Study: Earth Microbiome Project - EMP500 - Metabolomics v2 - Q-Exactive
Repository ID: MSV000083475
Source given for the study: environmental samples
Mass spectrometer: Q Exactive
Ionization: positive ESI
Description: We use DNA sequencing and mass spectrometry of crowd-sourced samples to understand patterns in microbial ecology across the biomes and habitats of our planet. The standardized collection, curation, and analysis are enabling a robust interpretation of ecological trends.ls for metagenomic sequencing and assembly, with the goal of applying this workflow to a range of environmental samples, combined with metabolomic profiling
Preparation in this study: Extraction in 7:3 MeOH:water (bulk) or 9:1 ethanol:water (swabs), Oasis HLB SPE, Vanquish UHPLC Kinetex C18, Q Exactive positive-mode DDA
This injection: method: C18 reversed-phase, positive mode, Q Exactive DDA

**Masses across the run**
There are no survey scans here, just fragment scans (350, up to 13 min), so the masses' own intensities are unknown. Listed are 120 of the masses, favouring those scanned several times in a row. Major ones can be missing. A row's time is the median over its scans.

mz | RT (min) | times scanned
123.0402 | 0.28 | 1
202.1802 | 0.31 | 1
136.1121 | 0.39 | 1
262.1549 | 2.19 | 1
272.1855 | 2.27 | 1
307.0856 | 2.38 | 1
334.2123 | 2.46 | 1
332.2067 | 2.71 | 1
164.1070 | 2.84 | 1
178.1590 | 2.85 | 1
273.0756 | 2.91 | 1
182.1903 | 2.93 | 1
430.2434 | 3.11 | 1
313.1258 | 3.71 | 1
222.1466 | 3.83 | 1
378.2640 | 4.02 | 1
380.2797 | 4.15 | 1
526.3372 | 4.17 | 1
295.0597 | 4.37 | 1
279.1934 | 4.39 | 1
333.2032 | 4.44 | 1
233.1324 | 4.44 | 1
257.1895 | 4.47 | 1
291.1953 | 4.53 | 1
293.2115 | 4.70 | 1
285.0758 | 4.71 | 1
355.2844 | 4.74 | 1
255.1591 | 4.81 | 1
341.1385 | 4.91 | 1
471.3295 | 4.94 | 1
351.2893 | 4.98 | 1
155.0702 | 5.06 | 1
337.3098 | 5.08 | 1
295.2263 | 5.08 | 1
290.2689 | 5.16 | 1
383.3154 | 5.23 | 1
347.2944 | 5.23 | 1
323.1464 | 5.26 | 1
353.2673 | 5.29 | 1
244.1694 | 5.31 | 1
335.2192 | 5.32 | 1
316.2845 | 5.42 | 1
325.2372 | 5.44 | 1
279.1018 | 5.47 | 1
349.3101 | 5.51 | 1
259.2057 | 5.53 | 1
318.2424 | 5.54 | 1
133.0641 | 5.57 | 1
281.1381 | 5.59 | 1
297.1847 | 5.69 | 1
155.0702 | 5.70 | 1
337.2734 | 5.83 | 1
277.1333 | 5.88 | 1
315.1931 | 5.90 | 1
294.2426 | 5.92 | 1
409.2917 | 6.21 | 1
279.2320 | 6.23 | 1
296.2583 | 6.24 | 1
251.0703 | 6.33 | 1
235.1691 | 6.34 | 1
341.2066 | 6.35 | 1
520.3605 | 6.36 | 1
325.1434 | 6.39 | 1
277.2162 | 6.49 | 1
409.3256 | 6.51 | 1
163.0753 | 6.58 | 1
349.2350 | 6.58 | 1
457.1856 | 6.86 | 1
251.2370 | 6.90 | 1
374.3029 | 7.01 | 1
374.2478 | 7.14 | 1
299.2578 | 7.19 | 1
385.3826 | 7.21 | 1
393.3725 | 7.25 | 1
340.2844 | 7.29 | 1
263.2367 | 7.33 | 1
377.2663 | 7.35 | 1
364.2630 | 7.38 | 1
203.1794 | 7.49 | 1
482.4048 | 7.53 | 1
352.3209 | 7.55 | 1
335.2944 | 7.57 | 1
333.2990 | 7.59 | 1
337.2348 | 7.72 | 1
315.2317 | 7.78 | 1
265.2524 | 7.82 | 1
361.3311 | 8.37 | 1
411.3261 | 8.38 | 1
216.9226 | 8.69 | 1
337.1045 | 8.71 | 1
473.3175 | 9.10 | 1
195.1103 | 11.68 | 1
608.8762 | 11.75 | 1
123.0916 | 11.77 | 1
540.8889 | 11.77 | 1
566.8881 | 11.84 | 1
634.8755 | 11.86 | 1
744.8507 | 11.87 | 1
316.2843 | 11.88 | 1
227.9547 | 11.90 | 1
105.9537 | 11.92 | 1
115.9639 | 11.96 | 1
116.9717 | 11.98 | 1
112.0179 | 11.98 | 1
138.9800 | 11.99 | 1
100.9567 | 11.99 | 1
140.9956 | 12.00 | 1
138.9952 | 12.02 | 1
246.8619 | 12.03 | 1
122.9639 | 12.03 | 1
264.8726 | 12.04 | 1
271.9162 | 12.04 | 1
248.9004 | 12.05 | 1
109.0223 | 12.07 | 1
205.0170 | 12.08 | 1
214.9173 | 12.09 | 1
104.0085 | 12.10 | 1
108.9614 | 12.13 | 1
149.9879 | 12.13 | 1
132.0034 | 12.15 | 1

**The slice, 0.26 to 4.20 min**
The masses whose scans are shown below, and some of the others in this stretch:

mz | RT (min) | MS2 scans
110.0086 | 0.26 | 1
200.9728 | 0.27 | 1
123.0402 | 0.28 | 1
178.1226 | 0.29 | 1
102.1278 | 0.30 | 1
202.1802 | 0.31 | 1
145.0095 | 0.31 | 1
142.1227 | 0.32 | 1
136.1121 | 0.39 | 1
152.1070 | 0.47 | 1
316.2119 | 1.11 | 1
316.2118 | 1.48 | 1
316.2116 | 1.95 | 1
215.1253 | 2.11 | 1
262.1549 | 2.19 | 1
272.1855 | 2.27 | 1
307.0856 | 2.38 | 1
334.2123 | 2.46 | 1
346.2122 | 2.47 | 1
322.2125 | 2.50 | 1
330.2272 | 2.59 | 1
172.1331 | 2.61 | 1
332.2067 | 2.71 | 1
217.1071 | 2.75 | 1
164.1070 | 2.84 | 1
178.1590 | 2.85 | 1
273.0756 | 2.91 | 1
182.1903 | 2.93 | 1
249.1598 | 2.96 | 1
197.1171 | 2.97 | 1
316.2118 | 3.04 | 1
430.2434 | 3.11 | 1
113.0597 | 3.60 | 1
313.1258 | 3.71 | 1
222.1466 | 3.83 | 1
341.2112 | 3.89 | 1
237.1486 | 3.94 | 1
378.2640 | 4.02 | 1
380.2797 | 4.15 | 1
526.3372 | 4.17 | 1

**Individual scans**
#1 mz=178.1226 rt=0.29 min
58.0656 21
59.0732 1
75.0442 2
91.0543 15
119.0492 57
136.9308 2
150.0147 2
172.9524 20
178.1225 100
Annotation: Ion formula C11H16NO+; adduct and structure open. (p = 1.00).
Ranked candidates for C11H16NO [M]+:
- (3-formylphenyl)methyl-trimethylazanium, C[N+](C)(C)Cc1cccc(C=O)c1, p=0.34
- (2-formylphenyl)methyl-trimethylazanium, C[N+](C)(C)Cc1ccccc1C=O, p=0.27
- trimethyl(phenacyl)azanium, C[N+](C)(C)CC(=O)c1ccccc1, p=0.16
- (4-formylphenyl)methyl-trimethylazanium, C[N+](C)(C)Cc1ccc(C=O)cc1, p=0.04
- other, p=0.19
Annotated peaks:
- m/z 58.0656 C3H8N+
- m/z 91.0543 C7H7+
- m/z 119.0492 C8H7O+
- m/z 178.1225 precursor

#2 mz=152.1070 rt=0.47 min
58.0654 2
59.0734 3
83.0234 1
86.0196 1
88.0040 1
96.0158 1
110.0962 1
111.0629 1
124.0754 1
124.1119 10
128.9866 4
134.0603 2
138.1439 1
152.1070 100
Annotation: Ion formula C9H14NO+; adduct and structure open. (p = 0.90).
Ranked candidates for C9H13NO [M+H]+:
- 1-methyl-4,5,6,7-tetrahydro-3H-indol-2-one, CN1C(=O)CC2=C1CCCC2, p=0.13
- N-[(3E,5Z)-hepta-1,3,5-trien-3-yl]-N-methylformamide, C=CC(=CC=CC)N(C)C=O, p=0.05
- 2,3,3a,4,5,6-hexahydroindole-1-carbaldehyde, O=CN1CCC2CCCC=C21, p=0.03
- other, p=0.79
Annotated peaks:
- m/z 58.0654 C3H8N+
- m/z 110.0962 C7H12N+
- m/z 124.0754 C7H10NO+
- m/z 124.1119 C8H14N+
- m/z 152.1070 precursor

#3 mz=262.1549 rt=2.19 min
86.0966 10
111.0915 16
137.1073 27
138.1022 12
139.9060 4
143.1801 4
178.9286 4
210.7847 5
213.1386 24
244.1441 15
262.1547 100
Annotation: Ion C14H20N3O2+, likely [M+H]+ of C14H19N3O2; structure open. (p = 0.87).
Annotated peaks:
- m/z 86.0966 C5H12N+
- m/z 111.0915 C6H11N2+
- m/z 137.1073 C8H13N2+
- m/z 138.1022 C7H12N3+
- m/z 244.1441 C14H18N3O+
- m/z 262.1547 precursor

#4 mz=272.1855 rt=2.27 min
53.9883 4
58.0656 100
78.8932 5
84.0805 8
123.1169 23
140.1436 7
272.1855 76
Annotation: Ion C14H26NO4+, likely [M+H]+ of C14H25NO4; structure open. (p = 0.97). Class: Fatty Acyls.
Ranked candidates for C14H25NO4 [M+H]+:
- COC(=O)CCC(=O)OC1CC(C)(C)NC(C)(C)C1, p=0.25
- CC1(C)CC(OC(=O)CCCC(=O)O)CC(C)(C)N1, p=0.23
- CC(CC(=O)OC1CC(C)(C)NC(C)(C)C1)C(=O)O, p=0.04
- other, p=0.48
Annotated peaks:
- m/z 58.0656 C3H8N+
- m/z 84.0805 C5H10N+
- m/z 123.1169 C9H15+
- m/z 140.1436 C9H18N+
- m/z 272.1855 precursor

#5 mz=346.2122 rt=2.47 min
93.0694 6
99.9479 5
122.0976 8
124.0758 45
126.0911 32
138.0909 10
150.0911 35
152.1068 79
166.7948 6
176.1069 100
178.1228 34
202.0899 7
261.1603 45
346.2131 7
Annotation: Tentative composition C19H28N3O3+. (p = 0.60).
Annotated peaks:
- m/z 93.0694 C7H9+
- m/z 124.0758 C7H10NO+
- m/z 126.0911 C7H12NO+
- m/z 138.0909 C8H12NO+
- m/z 150.0911 C9H12NO+
- m/z 152.1068 C9H14NO+
- m/z 176.1069 C11H14NO+
- m/z 178.1228 C11H16NO+
- m/z 261.1603 C15H21N2O2+
- m/z 346.2131 precursor

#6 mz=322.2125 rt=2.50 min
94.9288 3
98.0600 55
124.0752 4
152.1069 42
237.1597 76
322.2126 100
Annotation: Ion C17H28N3O3+, likely [M+H]+ of C17H27N3O3; structure open. (p = 0.73).
Annotated peaks:
- m/z 98.0600 C5H8NO+
- m/z 124.0752 C7H10NO+
- m/z 152.1069 C9H14NO+
- m/z 237.1597 C13H21N2O2+
- m/z 322.2126 precursor

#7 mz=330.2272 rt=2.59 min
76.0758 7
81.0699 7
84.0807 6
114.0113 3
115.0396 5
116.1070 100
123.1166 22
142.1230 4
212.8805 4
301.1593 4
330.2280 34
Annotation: Ion C17H32NO5+, likely [M+H]+ of C17H31NO5; structure open. (p = 0.97). Class: Fatty Acyls.
Ranked candidates for C17H31NO5 [M+H]+:
- COCCN1C(C)(C)CC(OC(=O)CCCC(=O)O)CC1(C)C (in silico), p=0.09
- COCCN1C(C)(C)CC(OC(=O)CCC(=O)OC)CC1(C)C (in silico), p=0.06
- other, p=0.85
Annotated peaks:
- m/z 76.0758 C3H10NO+
- m/z 81.0699 C6H9+
- m/z 84.0807 C5H10N+
- m/z 115.0396 C5H7O3+
- m/z 116.1070 C6H14NO+
- m/z 123.1166 C9H15+
- m/z 142.1230 C8H16NO+
- m/z 330.2280 precursor

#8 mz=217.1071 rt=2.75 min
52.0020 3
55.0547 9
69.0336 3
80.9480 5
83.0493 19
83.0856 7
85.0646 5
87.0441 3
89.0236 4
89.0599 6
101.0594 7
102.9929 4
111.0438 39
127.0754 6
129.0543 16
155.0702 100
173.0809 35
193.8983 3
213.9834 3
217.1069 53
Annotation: Ion C10H17O5+, likely [M+H]+ of C10H16O5; structure open. (p = 0.88).
Annotated peaks:
- m/z 55.0547 C4H7+
- m/z 83.0493 C5H7O+
- m/z 83.0856 C6H11+
- m/z 85.0646 C5H9O+
- m/z 89.0236 C3H5O3+
- m/z 89.0599 C4H9O2+
- m/z 101.0594 C5H9O2+
- m/z 111.0438 C6H7O2+
- m/z 127.0754 C7H11O2+
- m/z 129.0543 C6H9O3+
- m/z 155.0702 C8H11O3+
- m/z 173.0809 C8H13O4+
- m/z 217.1069 precursor

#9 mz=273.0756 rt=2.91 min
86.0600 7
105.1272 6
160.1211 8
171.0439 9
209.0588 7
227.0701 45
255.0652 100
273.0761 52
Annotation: Ion formula C15H13O5+; adduct and structure open. (p = 1.00).
Annotated peaks:
- m/z 171.0439 C11H7O2+
- m/z 209.0588 C14H9O2+
- m/z 227.0701 C14H11O3+
- m/z 255.0652 C15H11O4+
- m/z 273.0761 precursor

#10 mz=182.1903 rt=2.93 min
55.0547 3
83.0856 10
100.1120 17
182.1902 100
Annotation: Ion formula C12H24N+; adduct and structure open. (p = 1.00).
Annotated peaks:
- m/z 55.0547 C4H7+
- m/z 83.0856 C6H11+
- m/z 100.1120 C6H14N+
- m/z 182.1902 precursor

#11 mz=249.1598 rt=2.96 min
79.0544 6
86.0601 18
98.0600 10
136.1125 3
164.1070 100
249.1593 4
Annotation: Ion C14H21N2O2+, likely [M+H]+ of C14H20N2O2; structure open. (p = 0.84).
Annotated peaks:
- m/z 79.0544 C6H7+
- m/z 86.0601 C4H8NO+
- m/z 98.0600 C5H8NO+
- m/z 164.1070 C10H14NO+
- m/z 249.1593 precursor

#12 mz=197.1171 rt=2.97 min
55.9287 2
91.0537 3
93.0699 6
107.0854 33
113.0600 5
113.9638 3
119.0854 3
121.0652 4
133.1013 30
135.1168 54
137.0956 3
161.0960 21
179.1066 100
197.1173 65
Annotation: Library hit: Loliolide; C11H16O3; [M+H]+; CC1(C)CC(O)CC2(C)OC(=O)C=C12. (Organoheterocyclic compounds > Benzofurans).
Annotated peaks:
- m/z 91.0537 C7H7+
- m/z 93.0699 C7H9+
- m/z 107.0854 C8H11+
- m/z 113.0600 C6H9O2+
- m/z 119.0854 C9H11+
- m/z 121.0652 C8H9O+
- m/z 133.1013 C10H13+
- m/z 135.1168 C10H15+
- m/z 137.0956 C9H13O+
- m/z 161.0960 C11H13O+
- m/z 179.1066 C11H15O2+
- m/z 197.1173 precursor

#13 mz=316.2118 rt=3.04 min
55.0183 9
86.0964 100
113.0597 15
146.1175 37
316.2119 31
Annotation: Ion C16H30NO5+, likely [M+H]+ of C16H29NO5; structure open. This scan alone may not settle the call. (p = 0.83).
Ranked candidates for C16H29NO5 [M+H]+:
- CC(C)CC(NC(=O)CCCCCCCCC(=O)O)C(=O)O (in silico), p=0.08
- CCC(C)C(NC(=O)CCCCCCCCC(=O)O)C(=O)O (in silico), p=0.04
- other, p=0.88
Annotated peaks:
- m/z 55.0183 C3H3O+
- m/z 86.0964 C5H12N+
- m/z 113.0597 C6H9O2+
- m/z 146.1175 C7H16NO2+
- m/z 316.2119 precursor

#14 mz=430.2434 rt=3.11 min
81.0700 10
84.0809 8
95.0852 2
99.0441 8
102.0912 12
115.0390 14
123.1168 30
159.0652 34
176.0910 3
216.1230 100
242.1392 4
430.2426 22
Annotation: Ion formula C21H36NO8+; adduct and structure open. (p = 0.99). Class: Carboxylic acids and derivatives.
Annotated peaks:
- m/z 81.0700 C6H9+
- m/z 84.0809 C5H10N+
- m/z 99.0441 C5H7O2+
- m/z 102.0912 C5H12NO+
- m/z 115.0390 C5H7O3+
- m/z 123.1168 C9H15+
- m/z 159.0652 C7H11O4+
- m/z 216.1230 C10H18NO4+
- m/z 242.1392 C12H20NO4+
- m/z 430.2426 precursor

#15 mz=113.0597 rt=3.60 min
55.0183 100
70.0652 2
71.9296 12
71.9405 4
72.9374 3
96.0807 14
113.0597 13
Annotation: Ion formula C6H9O2+; adduct and structure open. (p = 0.99).
Annotated peaks:
- m/z 55.0183 C3H3O+
- m/z 113.0597 precursor

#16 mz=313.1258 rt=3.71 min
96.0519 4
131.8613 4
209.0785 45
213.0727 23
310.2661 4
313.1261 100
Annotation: Ion C13H22NaO7+, likely [M+Na]+ of C13H22O7; structure open. (p = 0.70).
Ranked candidates for C13H22O7 [M+Na]+:
- COC(=O)CC(C)OC(=O)CC(C)OC(=O)CC(C)O, p=0.35
- other, p=0.65
Annotated peaks:
- m/z 209.0785 C9H14NaO4+
- m/z 213.0727 C8H14NaO5+
- m/z 313.1261 precursor

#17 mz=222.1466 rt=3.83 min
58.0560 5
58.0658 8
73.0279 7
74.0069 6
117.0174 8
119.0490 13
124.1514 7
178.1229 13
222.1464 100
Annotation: Tentative composition C11H21NNaO2+. Another ion of the same compound would help confirm this.

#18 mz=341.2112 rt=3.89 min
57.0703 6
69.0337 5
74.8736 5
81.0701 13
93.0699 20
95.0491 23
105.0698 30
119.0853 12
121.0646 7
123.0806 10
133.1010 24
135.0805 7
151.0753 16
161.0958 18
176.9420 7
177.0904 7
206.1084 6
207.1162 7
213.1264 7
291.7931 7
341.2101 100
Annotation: Ion formula C22H29O3+; adduct and structure open. (p = 0.99).
Ranked candidates for C22H28O3 [M+H]+:
- COC(=O)C=C(C)C=CC=C(C)C=CC1=C(C)C(=C=O)CCC1(C)C, p=0.08
- CCOc1cc(C)c(C=CC(C)=CC=CC(C)=CC(=O)O)c(C)c1C, p=0.06
- COC(=O)C(C)=CC=CC(C)=CC=CC=C(C)C=CC=C(C)C(C)=O (in silico), p=0.06
- CC(=O)OC(=O)C=C(C)C=CC=C(C)C=CC1=C(C)C=CCC1(C)C, p=0.04
- CCOC(=O)C(C)=CC=CC(C)=CC=CC=C(C)C=CC=C(C)C=O (in silico), p=0.04
- other, p=0.72
Annotated peaks:
- m/z 57.0703 C4H9+
- m/z 69.0337 C4H5O+
- m/z 81.0701 C6H9+
- m/z 93.0699 C7H9+
- m/z 95.0491 C6H7O+
- m/z 105.0698 C8H9+
- m/z 119.0853 C9H11+
- m/z 121.0646 C8H9O+
- m/z 123.0806 C8H11O+
- m/z 133.1010 C10H13+
- m/z 135.0805 C9H11O+
- m/z 151.0753 C9H11O2+
- m/z 161.0958 C11H13O+
- m/z 177.0904 C11H13O2+
- m/z 206.1084 C16H14+•
- m/z 207.1162 C16H15+
- m/z 213.1264 C15H17O+
- m/z 341.2101 precursor

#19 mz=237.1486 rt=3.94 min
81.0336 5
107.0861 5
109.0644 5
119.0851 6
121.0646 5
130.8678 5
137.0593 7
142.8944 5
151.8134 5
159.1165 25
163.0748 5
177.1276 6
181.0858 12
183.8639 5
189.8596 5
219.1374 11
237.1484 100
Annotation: Ion formula C14H21O3+; adduct and structure open. (p = 1.00).
Annotated peaks:
- m/z 81.0336 C5H5O+
- m/z 107.0861 C8H11+
- m/z 109.0644 C7H9O+
- m/z 119.0851 C9H11+
- m/z 121.0646 C8H9O+
- m/z 137.0593 C8H9O2+
- m/z 159.1165 C12H15+
- m/z 163.0748 C10H11O2+
- m/z 177.1276 C12H17O+
- m/z 181.0858 C10H13O3+
- m/z 219.1374 C14H19O2+
- m/z 237.1484 precursor

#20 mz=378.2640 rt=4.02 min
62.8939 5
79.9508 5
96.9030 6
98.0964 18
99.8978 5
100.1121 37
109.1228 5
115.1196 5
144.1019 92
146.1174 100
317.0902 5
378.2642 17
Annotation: Tentative composition C22H36NO4+. (p = 0.85).
Annotated peaks:
- m/z 98.0964 C6H12N+
- m/z 100.1121 C6H14N+
- m/z 144.1019 C7H14NO2+
- m/z 146.1174 C7H16NO2+
- m/z 378.2642 precursor

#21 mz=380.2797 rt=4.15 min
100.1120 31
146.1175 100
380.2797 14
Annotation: Tentative composition C22H38NO4+. (p = 0.84).
Ranked candidates for C22H37NO4 [M+H]+:
- CC(C)CC(C(=O)O)N(C)C(=O)OCC1C2CCCCC2C2CCCCC21, p=0.13
- CCCCCNCC(=O)OC1CCC2(CO2)C(C2(C)OC2CC=C(C)C)C1, p=0.04
- other, p=0.83
Annotated peaks:
- m/z 100.1120 C6H14N+
- m/z 146.1175 C7H16NO2+
- m/z 380.2797 precursor

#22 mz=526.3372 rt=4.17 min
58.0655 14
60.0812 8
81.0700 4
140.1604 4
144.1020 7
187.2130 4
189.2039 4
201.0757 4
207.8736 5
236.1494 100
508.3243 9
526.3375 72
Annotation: Ion C28H48NO8+, likely [M+H]+ of C28H47NO8; structure open. (p = 0.88).
Annotated peaks:
- m/z 58.0655 C3H8N+
- m/z 60.0812 C3H10N+
- m/z 81.0700 C6H9+
- m/z 144.1020 C7H14NO2+
- m/z 201.0757 C9H13O5+
- m/z 236.1494 C10H22NO5+
- m/z 526.3375 precursor

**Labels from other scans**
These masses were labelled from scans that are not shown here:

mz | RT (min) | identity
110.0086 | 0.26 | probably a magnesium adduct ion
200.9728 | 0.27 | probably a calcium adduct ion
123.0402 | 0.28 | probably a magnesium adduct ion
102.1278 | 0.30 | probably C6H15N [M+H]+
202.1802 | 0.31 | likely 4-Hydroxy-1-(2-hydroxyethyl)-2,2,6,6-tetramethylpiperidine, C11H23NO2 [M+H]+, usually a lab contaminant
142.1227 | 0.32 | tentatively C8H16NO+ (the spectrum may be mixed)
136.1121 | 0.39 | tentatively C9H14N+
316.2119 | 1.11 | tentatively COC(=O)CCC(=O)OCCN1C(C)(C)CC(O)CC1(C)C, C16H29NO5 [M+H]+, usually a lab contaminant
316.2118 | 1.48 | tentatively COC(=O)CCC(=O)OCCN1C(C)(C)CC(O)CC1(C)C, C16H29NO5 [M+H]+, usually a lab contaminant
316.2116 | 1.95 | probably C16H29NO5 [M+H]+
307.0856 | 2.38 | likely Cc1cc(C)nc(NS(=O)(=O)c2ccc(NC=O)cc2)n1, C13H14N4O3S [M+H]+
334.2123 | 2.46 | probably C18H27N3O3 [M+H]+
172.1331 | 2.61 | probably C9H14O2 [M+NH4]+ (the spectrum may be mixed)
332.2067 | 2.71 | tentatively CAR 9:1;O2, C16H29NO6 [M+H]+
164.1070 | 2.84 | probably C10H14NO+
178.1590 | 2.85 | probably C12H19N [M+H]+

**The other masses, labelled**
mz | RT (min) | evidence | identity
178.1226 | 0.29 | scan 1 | C11H16NO+
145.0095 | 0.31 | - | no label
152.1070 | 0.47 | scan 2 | C9H14NO+
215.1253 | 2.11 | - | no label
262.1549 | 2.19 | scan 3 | probably C14H19N3O2 [M+H]+
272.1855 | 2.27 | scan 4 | probably C14H25NO4 [M+H]+
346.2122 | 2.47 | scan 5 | tentatively C19H28N3O3+
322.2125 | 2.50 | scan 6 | probably C17H27N3O3 [M+H]+
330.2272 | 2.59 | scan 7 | probably C17H31NO5 [M+H]+
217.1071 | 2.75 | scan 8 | probably C10H16O5 [M+H]+
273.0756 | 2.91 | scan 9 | C15H13O5+
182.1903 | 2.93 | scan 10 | C12H24N+
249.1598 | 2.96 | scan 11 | probably C14H20N2O2 [M+H]+
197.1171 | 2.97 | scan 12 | putatively Loliolide, C11H16O3 [M+H]+
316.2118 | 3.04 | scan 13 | probably C16H29NO5 [M+H]+
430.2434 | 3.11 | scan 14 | C21H36NO8+
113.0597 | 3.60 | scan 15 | C6H9O2+
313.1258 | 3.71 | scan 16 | probably C13H22O7 [M+Na]+
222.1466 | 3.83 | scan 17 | tentatively C11H21NNaO2+
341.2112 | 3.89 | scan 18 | C22H29O3+
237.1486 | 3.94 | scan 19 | C14H21O3+
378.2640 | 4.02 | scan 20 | tentatively C22H36NO4+
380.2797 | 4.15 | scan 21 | tentatively C22H38NO4+
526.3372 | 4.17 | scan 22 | probably C28H47NO8 [M+H]+